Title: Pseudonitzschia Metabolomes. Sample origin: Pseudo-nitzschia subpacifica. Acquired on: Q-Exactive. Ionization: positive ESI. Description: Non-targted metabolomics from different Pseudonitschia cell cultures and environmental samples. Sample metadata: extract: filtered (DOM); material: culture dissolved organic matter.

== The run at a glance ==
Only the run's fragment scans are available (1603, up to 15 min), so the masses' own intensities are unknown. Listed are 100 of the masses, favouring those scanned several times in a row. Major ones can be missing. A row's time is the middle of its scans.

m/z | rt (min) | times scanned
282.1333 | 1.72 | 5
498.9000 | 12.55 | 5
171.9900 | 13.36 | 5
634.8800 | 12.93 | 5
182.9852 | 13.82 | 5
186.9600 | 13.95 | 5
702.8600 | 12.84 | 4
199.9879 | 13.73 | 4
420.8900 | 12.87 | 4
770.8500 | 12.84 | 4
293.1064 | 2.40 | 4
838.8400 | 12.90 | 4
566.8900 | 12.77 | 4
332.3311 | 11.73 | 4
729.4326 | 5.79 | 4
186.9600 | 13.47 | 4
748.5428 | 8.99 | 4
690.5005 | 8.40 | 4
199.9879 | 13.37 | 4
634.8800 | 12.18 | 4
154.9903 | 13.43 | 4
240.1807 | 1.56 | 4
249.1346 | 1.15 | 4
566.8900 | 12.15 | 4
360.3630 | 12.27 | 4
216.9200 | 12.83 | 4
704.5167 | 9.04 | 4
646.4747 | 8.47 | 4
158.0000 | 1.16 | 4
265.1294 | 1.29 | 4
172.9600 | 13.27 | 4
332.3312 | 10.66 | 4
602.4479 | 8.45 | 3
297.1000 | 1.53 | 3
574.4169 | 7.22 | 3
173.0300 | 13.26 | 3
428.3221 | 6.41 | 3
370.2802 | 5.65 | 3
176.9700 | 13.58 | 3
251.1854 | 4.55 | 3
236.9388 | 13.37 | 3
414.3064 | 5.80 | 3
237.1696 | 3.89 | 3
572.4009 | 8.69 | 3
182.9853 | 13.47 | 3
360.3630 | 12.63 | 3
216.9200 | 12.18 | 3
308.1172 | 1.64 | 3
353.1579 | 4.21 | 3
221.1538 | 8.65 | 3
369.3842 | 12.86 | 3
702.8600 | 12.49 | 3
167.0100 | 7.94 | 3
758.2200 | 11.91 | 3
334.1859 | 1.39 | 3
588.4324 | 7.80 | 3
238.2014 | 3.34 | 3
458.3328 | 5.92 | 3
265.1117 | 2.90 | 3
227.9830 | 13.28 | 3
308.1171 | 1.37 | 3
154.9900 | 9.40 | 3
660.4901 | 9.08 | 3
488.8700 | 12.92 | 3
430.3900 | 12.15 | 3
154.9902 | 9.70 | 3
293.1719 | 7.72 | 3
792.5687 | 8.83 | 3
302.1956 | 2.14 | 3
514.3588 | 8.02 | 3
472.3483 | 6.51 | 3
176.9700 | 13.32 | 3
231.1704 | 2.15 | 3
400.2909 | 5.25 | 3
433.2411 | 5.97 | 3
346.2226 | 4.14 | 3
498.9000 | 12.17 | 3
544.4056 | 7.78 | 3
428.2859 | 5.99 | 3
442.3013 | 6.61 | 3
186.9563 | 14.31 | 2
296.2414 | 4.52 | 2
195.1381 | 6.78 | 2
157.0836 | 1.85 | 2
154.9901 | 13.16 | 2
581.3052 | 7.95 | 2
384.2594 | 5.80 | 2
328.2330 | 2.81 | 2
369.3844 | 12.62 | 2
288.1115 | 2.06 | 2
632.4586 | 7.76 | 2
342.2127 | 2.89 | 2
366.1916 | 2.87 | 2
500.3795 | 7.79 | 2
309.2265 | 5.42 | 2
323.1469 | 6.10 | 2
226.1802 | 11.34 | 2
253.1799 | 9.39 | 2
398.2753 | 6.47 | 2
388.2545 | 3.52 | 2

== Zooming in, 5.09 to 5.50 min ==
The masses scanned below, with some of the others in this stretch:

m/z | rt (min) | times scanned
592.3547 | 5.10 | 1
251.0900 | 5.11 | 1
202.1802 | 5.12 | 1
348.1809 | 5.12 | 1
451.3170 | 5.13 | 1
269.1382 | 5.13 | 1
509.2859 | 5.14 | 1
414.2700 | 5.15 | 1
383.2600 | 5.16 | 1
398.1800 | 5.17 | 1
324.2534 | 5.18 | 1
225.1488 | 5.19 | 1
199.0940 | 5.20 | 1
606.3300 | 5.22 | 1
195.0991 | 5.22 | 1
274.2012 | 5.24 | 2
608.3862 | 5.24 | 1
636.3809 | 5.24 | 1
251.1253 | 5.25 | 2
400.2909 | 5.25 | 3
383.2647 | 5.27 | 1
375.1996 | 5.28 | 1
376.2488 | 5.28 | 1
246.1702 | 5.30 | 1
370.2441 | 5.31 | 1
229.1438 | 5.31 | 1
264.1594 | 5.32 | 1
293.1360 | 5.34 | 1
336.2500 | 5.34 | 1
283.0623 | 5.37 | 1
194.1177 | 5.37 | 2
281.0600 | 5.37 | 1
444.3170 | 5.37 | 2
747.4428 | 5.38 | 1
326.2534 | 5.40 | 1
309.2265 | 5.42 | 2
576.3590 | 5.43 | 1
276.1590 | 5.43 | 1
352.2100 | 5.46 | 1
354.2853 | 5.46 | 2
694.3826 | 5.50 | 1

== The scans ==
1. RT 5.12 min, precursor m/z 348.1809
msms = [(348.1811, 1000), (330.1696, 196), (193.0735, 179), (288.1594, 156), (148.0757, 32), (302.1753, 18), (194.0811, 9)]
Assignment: C19H26NO5+; most likely C19H25NO5 as [M+H]+. No structure assigned. Estimated probability 0.77.
Peak formulas, by exact mass: 148.0757: C9H10NO+; 193.0735: C10H11NO3+•; 194.0811: C10H12NO3+ loss of C9H14O2; 288.1594: C17H22NO3+ loss of C2H4O2; 302.1753: C18H24NO3+ loss of CH2O2; 330.1696: C19H24NO4+ loss of H2O; 348.1811: C19H26NO5+ (precursor)

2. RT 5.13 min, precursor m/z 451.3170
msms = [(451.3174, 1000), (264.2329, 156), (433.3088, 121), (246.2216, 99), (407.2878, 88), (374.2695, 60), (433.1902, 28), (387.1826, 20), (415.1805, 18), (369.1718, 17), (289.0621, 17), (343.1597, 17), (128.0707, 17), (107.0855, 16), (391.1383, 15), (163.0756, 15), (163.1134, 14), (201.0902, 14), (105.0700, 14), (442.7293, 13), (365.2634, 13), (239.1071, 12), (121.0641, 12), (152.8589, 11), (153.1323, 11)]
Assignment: Composition C25H43N2O5+; not identified further. Estimated probability 0.98.
Peak formulas, by exact mass: 105.0700: C8H9+; 107.0855: C8H11+; 121.0641: C8H9O+; 128.0707: C6H10NO2+; 163.0756: C10H11O2+; 239.1071: C16H15O2+; 246.2216: C17H28N+; 264.2329: C17H30NO+ loss of C8H13NO4; 374.2695: C23H36NO3+ loss of C2H7NO2; 451.3174: C25H43N2O5+ (precursor)

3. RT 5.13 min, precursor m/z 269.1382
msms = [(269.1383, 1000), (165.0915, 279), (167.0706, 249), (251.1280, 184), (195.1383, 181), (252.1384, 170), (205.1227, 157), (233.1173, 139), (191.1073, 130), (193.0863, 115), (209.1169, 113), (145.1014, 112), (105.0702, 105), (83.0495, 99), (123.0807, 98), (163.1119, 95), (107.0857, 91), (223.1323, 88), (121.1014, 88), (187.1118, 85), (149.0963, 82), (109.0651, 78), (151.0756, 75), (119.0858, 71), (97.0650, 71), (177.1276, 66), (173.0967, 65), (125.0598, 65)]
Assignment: Composition C14H21O5+; not identified further. Estimated probability 0.99.
Peak formulas, by exact mass: 83.0495: C5H7O+ loss of C9H14O4; 97.0650: C6H9O+ loss of C8H12O4; 105.0702: C8H9+ loss of C6H12O5; 107.0857: C8H11+ loss of C6H10O5; 109.0651: C7H9O+ loss of C7H12O4; 119.0858: C9H11+ loss of C5H10O5; 121.1014: C9H13+ loss of C5H8O5; 123.0807: C8H11O+ loss of C6H10O4; 125.0598: C7H9O2+ loss of C7H12O3; 145.1014: C11H13+ loss of C3H8O5; 149.0963: C10H13O+ loss of C4H8O4; 151.0756: C9H11O2+ loss of C5H10O3; 163.1119: C11H15O+ loss of C3H6O4; 165.0915: C10H13O2+ loss of C4H8O3; 167.0706: C9H11O3+ loss of C5H10O2; 173.0967: C12H13O+; 177.1276: C12H17O+ loss of C2H4O4; 187.1118: C13H15O+; 191.1073: C12H15O2+ loss of C2H6O3; 193.0863: C11H13O3+ loss of C3H8O2; 195.1383: C12H19O2+ loss of C2H2O3; 205.1227: C13H17O2+ loss of CH2O2 + H2O; 209.1169: C12H17O3+ loss of C2H4O2; 223.1323: C13H19O3+ loss of CH2O2; 233.1173: C14H17O3+ loss of 2 H2O; 251.1280: C14H19O4+ loss of H2O; 269.1383: C14H21O5+ (precursor)

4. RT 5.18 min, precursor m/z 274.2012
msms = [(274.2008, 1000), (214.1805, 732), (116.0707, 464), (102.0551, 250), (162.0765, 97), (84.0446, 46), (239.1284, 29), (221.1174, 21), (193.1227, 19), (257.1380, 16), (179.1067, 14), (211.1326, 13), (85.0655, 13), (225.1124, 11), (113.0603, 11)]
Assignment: Composition C14H28NO4+; not identified further. Estimated probability 1.00. Likely class: Carboxylic acids and derivatives.
Peak formulas, by exact mass: 84.0446: C4H6NO+ loss of C10H22O3; 102.0551: C4H8NO2+ loss of C10H20O2; 116.0707: C5H10NO2+ loss of C9H18O2; 162.0765: C6H12NO4+ loss of C8H16; 214.1805: C12H24NO2+ loss of C2H4O2; 274.2008: C14H28NO4+ (precursor)

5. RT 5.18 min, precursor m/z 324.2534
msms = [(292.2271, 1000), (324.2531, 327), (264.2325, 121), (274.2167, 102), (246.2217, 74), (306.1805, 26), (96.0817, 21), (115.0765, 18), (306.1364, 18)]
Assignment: C19H34NO3+; most likely C19H33NO3 as [M+H]+. No structure assigned. Estimated probability 0.74.
Peak formulas, by exact mass: 246.2217: C17H28N+ loss of C2H6O3; 264.2325: C17H30NO+ loss of C2H4O2; 274.2167: C18H28NO+; 292.2271: C18H30NO2+ loss of CH4O; 324.2531: C19H34NO3+ (precursor)

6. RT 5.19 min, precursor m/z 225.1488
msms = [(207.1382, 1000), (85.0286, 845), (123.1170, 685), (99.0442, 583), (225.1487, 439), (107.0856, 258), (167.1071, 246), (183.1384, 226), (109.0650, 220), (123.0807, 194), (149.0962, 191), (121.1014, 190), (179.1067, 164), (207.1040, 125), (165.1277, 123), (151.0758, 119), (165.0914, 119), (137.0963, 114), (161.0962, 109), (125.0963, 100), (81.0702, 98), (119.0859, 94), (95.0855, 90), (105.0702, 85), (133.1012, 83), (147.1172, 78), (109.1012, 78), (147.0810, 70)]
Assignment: Composition C13H21O3+; not identified further. Estimated probability 1.00.
Peak formulas, by exact mass: 81.0702: C6H9+ loss of C7H12O3; 85.0286: C4H5O2+ loss of C9H16O; 95.0855: C7H11+ loss of C6H10O3; 99.0442: C5H7O2+ loss of C8H14O; 105.0702: C8H9+ loss of C5H12O3; 107.0856: C8H11+ loss of C5H10O3; 109.0650: C7H9O+ loss of C6H12O2; 109.1012: C8H13+ loss of C5H8O3; 119.0859: C9H11+ loss of C4H10O3; 121.1014: C9H13+ loss of C4H8O3; 123.0807: C8H11O+ loss of C5H10O2; 123.1170: C9H15+ loss of C4H6O3; 125.0963: C8H13O+ loss of C5H8O2; 133.1012: C10H13+ loss of C3H8O3; 137.0963: C9H13O+ loss of C4H8O2; 147.0810: C10H11O+; 147.1172: C11H15+ loss of C2H6O3; 149.0962: C10H13O+ loss of C3H8O2; 151.0758: C9H11O2+ loss of C4H10O; 161.0962: C11H13O+; 165.0914: C10H13O2+ loss of C3H8O; 165.1277: C11H17O+ loss of C2H4O2; 167.1071: C10H15O2+ loss of C3H6O; 179.1067: C11H15O2+ loss of C2H6O; 183.1384: C11H19O2+ loss of C2H2O; 207.1382: C13H19O2+ loss of H2O; 225.1487: C13H21O3+ (precursor)

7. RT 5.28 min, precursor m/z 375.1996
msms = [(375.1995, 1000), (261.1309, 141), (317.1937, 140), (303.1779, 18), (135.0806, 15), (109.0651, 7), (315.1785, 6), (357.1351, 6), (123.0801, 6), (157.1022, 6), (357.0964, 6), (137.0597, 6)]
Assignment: C16H32NaO8+; most likely C16H32O8 as [M+Na]+. No structure assigned. Estimated probability 0.96.
Peak formulas, by exact mass: 109.0651: C7H9O+; 123.0801: C8H11O+; 135.0806: C9H11O+; 157.1022: C12H13+; 261.1309: C10H22NaO6+ loss of C6H10O2; 303.1779: C13H28NaO6+ loss of C3H4O2; 315.1785: C14H28NaO6+ loss of C2H4O2; 317.1937: C14H30NaO6+ loss of C2H2O2; 375.1995: C16H32NaO8+ (precursor)
Candidates for C16H32O8 [M+Na]+, with the chance of each: CCCCOCCOCCOCCOCCOCCOCC(=O)O: 0.23; O=C(O)CCCCCOCCOCCOCCOCCOCCO (in silico): 0.06; other: 0.71

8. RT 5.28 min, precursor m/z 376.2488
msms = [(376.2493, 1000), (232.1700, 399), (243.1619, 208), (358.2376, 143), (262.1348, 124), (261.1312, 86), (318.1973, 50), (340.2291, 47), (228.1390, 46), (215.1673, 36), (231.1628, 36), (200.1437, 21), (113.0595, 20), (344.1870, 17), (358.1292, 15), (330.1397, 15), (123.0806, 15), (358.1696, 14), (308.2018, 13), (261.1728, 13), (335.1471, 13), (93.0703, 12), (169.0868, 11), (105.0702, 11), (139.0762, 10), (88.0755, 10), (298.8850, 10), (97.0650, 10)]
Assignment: Composition C22H34NO4+; not identified further. Estimated probability 1.00.
Peak formulas, by exact mass: 113.0595: C6H9O2+; 200.1437: C14H18N+ loss of C8H16O4; 228.1390: C15H18NO+ loss of C7H16O3; 232.1700: C15H22NO+ loss of C7H12O3; 243.1619: C16H21NO+•; 262.1348: C19H18O+•; 358.2376: C22H32NO3+ loss of H2O; 376.2493: C22H34NO4+ (precursor)

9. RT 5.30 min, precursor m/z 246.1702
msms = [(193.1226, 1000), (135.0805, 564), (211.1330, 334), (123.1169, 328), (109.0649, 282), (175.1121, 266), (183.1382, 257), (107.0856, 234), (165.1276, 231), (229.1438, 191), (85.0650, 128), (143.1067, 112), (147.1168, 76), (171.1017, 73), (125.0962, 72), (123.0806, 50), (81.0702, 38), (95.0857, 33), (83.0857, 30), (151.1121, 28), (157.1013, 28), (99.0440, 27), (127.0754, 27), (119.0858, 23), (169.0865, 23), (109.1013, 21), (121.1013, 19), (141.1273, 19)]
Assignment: Composition C12H24NO4+; not identified further. Estimated probability 1.00.
Peak formulas, by exact mass: 85.0650: C5H9O+ loss of C7H15NO3; 107.0856: C8H11+; 109.0649: C7H9O+; 123.0806: C8H11O+; 123.1169: C9H15+ loss of C3H9NO4; 125.0962: C8H13O+ loss of C4H11NO3; 135.0805: C9H11O+; 143.1067: C8H15O2+ loss of C4H9NO2; 147.1168: C11H15+; 165.1276: C11H17O+; 171.1017: C9H15O3+ loss of C3H9NO; 175.1121: C12H15O+; 183.1382: C11H19O2+ loss of CH5NO2; 193.1226: C12H17O2+ loss of 2 H2O + NH3; 211.1330: C12H19O3+ loss of H2O + NH3; 229.1438: C12H21O4+ loss of NH3

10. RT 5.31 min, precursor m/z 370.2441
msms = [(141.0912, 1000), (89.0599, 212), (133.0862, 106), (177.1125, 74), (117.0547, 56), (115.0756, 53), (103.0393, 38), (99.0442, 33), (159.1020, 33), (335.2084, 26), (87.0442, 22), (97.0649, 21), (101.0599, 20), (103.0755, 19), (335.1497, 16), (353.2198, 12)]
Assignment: Comes out with scan 7, and together they fit one molecule, C16H32O8, as [M+Na]+ there and [M+NH4]+ here. The ion is then C16H36NO8+.
Peak formulas, by exact mass: 89.0599: C4H9O2+; 115.0756: C6H11O2+; 117.0547: C5H9O3+; 133.0862: C6H13O3+; 141.0912: C8H13O2+; 177.1125: C8H17O4+ loss of C8H19NO4

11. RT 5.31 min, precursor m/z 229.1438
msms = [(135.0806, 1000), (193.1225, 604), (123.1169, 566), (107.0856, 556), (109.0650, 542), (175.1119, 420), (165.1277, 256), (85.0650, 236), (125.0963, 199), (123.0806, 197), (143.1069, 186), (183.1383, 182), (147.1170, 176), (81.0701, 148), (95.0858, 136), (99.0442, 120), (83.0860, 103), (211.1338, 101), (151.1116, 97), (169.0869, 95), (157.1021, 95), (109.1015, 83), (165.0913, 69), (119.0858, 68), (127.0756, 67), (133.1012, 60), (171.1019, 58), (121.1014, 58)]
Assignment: Composition C12H21O4+; not identified further. Estimated probability 1.00.
Peak formulas, by exact mass: 81.0701: C6H9+ loss of C6H12O4; 83.0860: C6H11+ loss of C6H10O4; 85.0650: C5H9O+ loss of C7H12O3; 95.0858: C7H11+ loss of C5H10O4; 99.0442: C5H7O2+ loss of C7H14O2; 107.0856: C8H11+ loss of C4H10O4; 109.0650: C7H9O+ loss of C5H12O3; 109.1015: C8H13+ loss of C4H8O4; 119.0858: C9H11+; 121.1014: C9H13+ loss of C3H8O4; 123.0806: C8H11O+ loss of C4H10O3; 123.1169: C9H15+ loss of C3H6O4; 125.0963: C8H13O+ loss of C4H8O3; 127.0756: C7H11O2+ loss of C5H10O2; 133.1012: C10H13+; 135.0806: C9H11O+; 143.1069: C8H15O2+ loss of C4H6O2; 147.1170: C11H15+; 151.1116: C10H15O+ loss of C2H6O3; 157.1021: C12H13+; 165.0913: C10H13O2+; 165.1277: C11H17O+ loss of CH2O2 + H2O; 169.0869: C9H13O3+ loss of C3H8O; 171.1019: C9H15O3+ loss of C3H6O; 175.1119: C12H15O+ loss of 3 H2O; 183.1383: C11H19O2+ loss of CH2O2; 193.1225: C12H17O2+ loss of 2 H2O; 211.1338: C12H19O3+ loss of H2O

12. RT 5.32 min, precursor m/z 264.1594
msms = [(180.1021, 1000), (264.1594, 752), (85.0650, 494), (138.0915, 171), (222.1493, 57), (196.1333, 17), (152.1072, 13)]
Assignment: Composition C15H22NO3+; not identified further. Estimated probability 1.00.
Peak formulas, by exact mass: 85.0650: C5H9O+ loss of C10H13NO2; 138.0915: C8H12NO+ loss of C7H10O2; 180.1021: C10H14NO2+ loss of C5H8O; 222.1493: C13H20NO2+ loss of C2H2O; 264.1594: C15H22NO3+ (precursor)

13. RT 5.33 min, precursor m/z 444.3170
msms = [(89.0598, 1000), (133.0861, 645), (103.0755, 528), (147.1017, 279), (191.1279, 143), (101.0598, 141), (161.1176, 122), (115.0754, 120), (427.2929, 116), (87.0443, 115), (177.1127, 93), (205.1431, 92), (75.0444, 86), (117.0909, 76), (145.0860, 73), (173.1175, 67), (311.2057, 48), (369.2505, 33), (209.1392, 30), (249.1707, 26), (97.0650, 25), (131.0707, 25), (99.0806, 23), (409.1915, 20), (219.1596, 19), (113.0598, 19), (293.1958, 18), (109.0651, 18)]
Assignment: C20H46NO9+; most likely C20H42O9 as [M+NH4]+. No structure assigned. Estimated probability 0.93.
Peak formulas, by exact mass: 75.0444: C3H7O2+; 87.0443: C4H7O2+; 89.0598: C4H9O2+; 101.0598: C5H9O2+; 103.0755: C5H11O2+; 115.0754: C6H11O2+; 117.0909: C6H13O2+; 133.0861: C6H13O3+; 145.0860: C7H13O3+; 147.1017: C7H15O3+; 161.1176: C8H17O3+; 173.1175: C9H17O3+; 177.1127: C8H17O4+; 191.1279: C9H19O4+; 205.1431: C10H21O4+; 311.2057: C14H31O7+ loss of C6H15NO2

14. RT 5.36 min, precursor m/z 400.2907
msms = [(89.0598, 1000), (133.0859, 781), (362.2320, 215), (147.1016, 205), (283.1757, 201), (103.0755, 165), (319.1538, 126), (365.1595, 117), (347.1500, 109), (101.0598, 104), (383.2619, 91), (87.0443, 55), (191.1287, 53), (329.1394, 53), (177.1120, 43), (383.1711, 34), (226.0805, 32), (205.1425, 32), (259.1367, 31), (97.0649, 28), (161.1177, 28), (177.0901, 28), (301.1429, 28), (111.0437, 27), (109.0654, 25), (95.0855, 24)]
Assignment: C18H42NO8+; most likely C18H38O8 as [M+NH4]+. No structure assigned. Estimated probability 0.98. Likely class: Organooxygen compounds.
Peak formulas, by exact mass: 87.0443: C4H7O2+; 89.0598: C4H9O2+; 101.0598: C5H9O2+; 103.0755: C5H11O2+; 133.0859: C6H13O3+; 147.1016: C7H15O3+; 177.1120: C8H17O4+; 191.1287: C9H19O4+; 283.1757: C12H27O7+ loss of C6H15NO

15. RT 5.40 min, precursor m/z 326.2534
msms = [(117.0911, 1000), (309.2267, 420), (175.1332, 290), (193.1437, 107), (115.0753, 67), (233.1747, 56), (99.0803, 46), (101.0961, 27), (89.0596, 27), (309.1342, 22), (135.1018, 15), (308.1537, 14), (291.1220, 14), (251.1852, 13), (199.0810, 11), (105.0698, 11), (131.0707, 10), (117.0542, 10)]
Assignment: [M+NH4]+ of C15H32O6; a weak lead is PPG (5), CC(O)COC(C)COC(C)COC(C)COC(C)CO or something close to it. Estimated probability 0.57. Likely class: Organooxygen compounds.
Peak formulas, by exact mass: 99.0803: C6H11O+; 115.0753: C6H11O2+; 117.0911: C6H13O2+; 175.1332: C9H19O3+; 193.1437: C9H21O4+ loss of C6H15NO2; 233.1747: C12H25O4+; 309.2267: C15H33O6+ loss of NH3
Candidates for C15H32O6 [M+NH4]+, with the chance of each: PPG (5), CC(O)COC(C)COC(C)COC(C)COC(C)CO: 0.33; OCCCOCCCOCCCOCCCOCCCO: 0.22; CC(O)COCC(C)OCC(C)OCC(C)OCC(C)O (in silico): 0.06; CC(O)COC(C)COCC(C)OCC(C)OCC(C)O: 0.04; CC(O)COCC(C)OC(C)COCC(C)OC(C)CO: 0.03; other: 0.32

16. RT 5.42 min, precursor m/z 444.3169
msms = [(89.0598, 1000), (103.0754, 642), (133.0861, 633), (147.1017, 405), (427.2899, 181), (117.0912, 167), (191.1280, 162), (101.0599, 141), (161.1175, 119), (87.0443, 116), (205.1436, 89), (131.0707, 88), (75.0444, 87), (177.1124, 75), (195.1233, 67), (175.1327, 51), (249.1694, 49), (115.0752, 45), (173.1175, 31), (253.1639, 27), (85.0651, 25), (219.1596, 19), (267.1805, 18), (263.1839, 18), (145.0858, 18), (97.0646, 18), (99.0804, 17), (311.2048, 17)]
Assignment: C20H46NO9+; most likely C20H42O9 as [M+NH4]+. No structure assigned. Estimated probability 0.93. Likely class: Organooxygen compounds.
Peak formulas, by exact mass: 75.0444: C3H7O2+; 87.0443: C4H7O2+; 89.0598: C4H9O2+; 101.0599: C5H9O2+; 103.0754: C5H11O2+; 115.0752: C6H11O2+; 117.0912: C6H13O2+; 131.0707: C6H11O3+; 133.0861: C6H13O3+; 147.1017: C7H15O3+; 161.1175: C8H17O3+; 175.1327: C9H19O3+; 177.1124: C8H17O4+; 191.1280: C9H19O4+; 195.1233: C8H19O5+; 205.1436: C10H21O4+; 427.2899: C20H43O9+ loss of NH3

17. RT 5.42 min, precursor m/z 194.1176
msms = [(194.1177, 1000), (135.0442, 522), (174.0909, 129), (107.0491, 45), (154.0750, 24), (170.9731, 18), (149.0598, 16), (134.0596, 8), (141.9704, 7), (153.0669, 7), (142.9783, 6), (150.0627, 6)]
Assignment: Composition C11H16NO2+; not identified further. Estimated probability 0.99.
Peak formulas, by exact mass: 107.0491: C7H7O+ loss of C4H9NO; 135.0442: C8H7O2+ loss of C3H9N; 194.1177: C11H16NO2+ (precursor)

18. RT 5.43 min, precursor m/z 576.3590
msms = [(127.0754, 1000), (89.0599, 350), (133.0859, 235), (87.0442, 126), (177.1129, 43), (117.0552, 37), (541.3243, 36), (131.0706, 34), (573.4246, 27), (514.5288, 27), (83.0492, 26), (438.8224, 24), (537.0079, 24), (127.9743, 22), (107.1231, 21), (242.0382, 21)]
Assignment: C25H54NO13+; most likely C25H50O13 as [M+NH4]+. No structure assigned. Estimated probability 0.92.
Peak formulas, by exact mass: 87.0442: C4H7O2+; 89.0599: C4H9O2+; 127.0754: C7H11O2+; 133.0859: C6H13O3+; 177.1129: C8H17O4+

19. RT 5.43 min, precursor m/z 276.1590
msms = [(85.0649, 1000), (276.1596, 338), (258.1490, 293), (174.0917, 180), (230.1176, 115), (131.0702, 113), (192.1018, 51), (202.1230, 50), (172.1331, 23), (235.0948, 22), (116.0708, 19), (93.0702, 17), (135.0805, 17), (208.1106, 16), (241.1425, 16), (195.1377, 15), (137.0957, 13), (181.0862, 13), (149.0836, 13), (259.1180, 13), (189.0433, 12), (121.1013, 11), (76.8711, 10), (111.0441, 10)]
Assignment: Composition C16H22NO3+; not identified further. Estimated probability 0.91.
Peak formulas, by exact mass: 85.0649: C5H9O+ loss of C11H13NO2; 131.0702: C6H11O3+ loss of C10H11N; 174.0917: C11H12NO+ loss of C5H10O2; 192.1018: C11H14NO2+ loss of C5H8O; 202.1230: C13H16NO+ loss of C3H6O2; 230.1176: C14H16NO2+ loss of C2H6O; 258.1490: C16H20NO2+ loss of H2O; 276.1596: C16H22NO3+ (precursor)
Candidates for C16H21NO3 [M+H]+, with the chance of each: N-(cyclohexylcarbonyl)phenylalanine, O=C(NC(Cc1ccccc1)C(=O)O)C1CCCCC1: 0.15; other: 0.85

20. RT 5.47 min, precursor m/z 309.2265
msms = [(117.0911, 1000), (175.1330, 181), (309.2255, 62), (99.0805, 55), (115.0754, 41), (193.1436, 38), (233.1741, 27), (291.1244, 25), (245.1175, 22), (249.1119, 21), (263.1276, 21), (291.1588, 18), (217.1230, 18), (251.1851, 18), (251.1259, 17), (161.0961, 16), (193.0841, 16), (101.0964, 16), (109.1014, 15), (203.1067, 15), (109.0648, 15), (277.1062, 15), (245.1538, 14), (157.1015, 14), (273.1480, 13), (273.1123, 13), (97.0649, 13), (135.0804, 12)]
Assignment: Appears at about the same time as scan 15, and the two masses fit one molecule, C15H32O6, as [M+NH4]+ there and [M+H]+ here. That would make the ion C15H33O6+.
Peak formulas, by exact mass: 99.0805: C6H11O+; 115.0754: C6H11O2+; 117.0911: C6H13O2+ loss of C9H20O4; 175.1330: C9H19O3+ loss of C6H14O3; 309.2255: C15H33O6+ (precursor)
Candidates for C15H32O6 [M+H]+, with the chance of each: PPG (5), CC(O)COC(C)COC(C)COC(C)COC(C)CO: 0.20; OCCCOCCCOCCCOCCCOCCCO: 0.10; CC(O)COCC(C)OC(C)COCC(C)OC(C)CO: 0.08; CC(O)COC(C)COCC(C)OCC(C)OCC(C)O: 0.05; CC(O)COCC(C)OCC(C)OCC(C)OCC(C)O (in silico): 0.03; other: 0.54

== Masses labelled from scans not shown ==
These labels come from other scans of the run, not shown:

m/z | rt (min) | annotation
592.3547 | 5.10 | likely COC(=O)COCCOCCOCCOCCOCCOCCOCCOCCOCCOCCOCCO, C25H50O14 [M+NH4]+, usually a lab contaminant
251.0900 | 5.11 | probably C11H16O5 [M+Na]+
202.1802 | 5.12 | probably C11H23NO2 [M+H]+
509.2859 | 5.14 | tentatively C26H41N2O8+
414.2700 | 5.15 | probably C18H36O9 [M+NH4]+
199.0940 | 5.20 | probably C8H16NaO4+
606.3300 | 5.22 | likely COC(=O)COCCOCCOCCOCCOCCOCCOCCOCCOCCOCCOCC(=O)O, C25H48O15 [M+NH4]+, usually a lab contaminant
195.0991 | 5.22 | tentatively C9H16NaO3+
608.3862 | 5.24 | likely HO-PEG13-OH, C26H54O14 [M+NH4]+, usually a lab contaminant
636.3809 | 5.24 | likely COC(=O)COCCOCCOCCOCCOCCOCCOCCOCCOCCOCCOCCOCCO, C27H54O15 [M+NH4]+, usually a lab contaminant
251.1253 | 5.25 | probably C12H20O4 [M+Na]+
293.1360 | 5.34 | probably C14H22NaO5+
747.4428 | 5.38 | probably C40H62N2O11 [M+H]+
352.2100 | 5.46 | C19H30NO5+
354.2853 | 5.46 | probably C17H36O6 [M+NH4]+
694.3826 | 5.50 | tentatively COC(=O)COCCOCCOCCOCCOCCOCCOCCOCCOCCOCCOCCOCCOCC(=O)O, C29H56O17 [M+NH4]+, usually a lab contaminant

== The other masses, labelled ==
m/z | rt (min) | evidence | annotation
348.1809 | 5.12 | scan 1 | probably C19H25NO5 [M+H]+
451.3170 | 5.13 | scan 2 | C25H43N2O5+
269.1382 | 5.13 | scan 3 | C14H21O5+
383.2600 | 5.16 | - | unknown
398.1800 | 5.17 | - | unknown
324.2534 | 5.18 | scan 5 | probably C19H33NO3 [M+H]+
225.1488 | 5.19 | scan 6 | C13H21O3+
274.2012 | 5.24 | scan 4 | C14H28NO4+
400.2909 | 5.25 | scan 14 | probably C18H38O8 [M+NH4]+, in a PEG-type series, so probably a contaminant
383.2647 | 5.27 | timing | probably [M+H]+ of the molecule that gives 400.2909 (C18H38O8), in a PEG-type series, so probably a contaminant
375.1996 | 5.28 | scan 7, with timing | probably [M+Na]+ of the molecule that gives 370.2441 (C16H32O8)
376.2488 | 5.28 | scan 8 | C22H34NO4+
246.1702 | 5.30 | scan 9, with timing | probably [M+NH4]+ of the molecule that gives 251.1253 (C12H20O4)
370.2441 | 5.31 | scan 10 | probably C16H32O8 [M+NH4]+
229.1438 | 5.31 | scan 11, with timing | probably [M+H]+ of the molecule that gives 251.1253 (C12H20O4)
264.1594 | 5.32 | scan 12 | C15H22NO3+
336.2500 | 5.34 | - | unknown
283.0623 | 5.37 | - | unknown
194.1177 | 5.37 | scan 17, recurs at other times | C11H16NO2+ (perhaps background, or a peak's tail)
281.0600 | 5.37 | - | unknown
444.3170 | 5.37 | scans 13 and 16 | probably C20H42O9 [M+NH4]+, in a PEG-type series, so probably a contaminant
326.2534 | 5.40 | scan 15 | tentatively PPG (5) or an isomer, C15H32O6 [M+NH4]+, usually a lab contaminant
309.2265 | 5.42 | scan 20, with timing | probably [M+H]+ of the molecule that gives 326.2534 (tentatively PPG (5) or an isomer), usually a lab contaminant
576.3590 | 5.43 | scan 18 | probably C25H50O13 [M+NH4]+
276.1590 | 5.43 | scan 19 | C16H22NO3+

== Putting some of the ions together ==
- At 5.25 min, 3 masses probably come from one molecule, C12H20O4: 251.1253 [M+Na]+, 229.1438 [M+H]+ and 246.1702 [M+NH4]+.
- At 5.25 min, 2 masses probably come from one molecule, C18H38O8, in a PEG-type series, so probably a contaminant: 400.2909 [M+NH4]+ and 383.2647 [M+H]+.
- At 5.31 min, 2 masses probably come from one molecule, C16H32O8: 370.2441 [M+NH4]+ and 375.1996 [M+Na]+.
- At 5.40 min, 2 masses probably come from one molecule, tentatively PPG (5) or an isomer (C15H32O6), usually a lab contaminant: 326.2534 [M+NH4]+ and 309.2265 [M+H]+.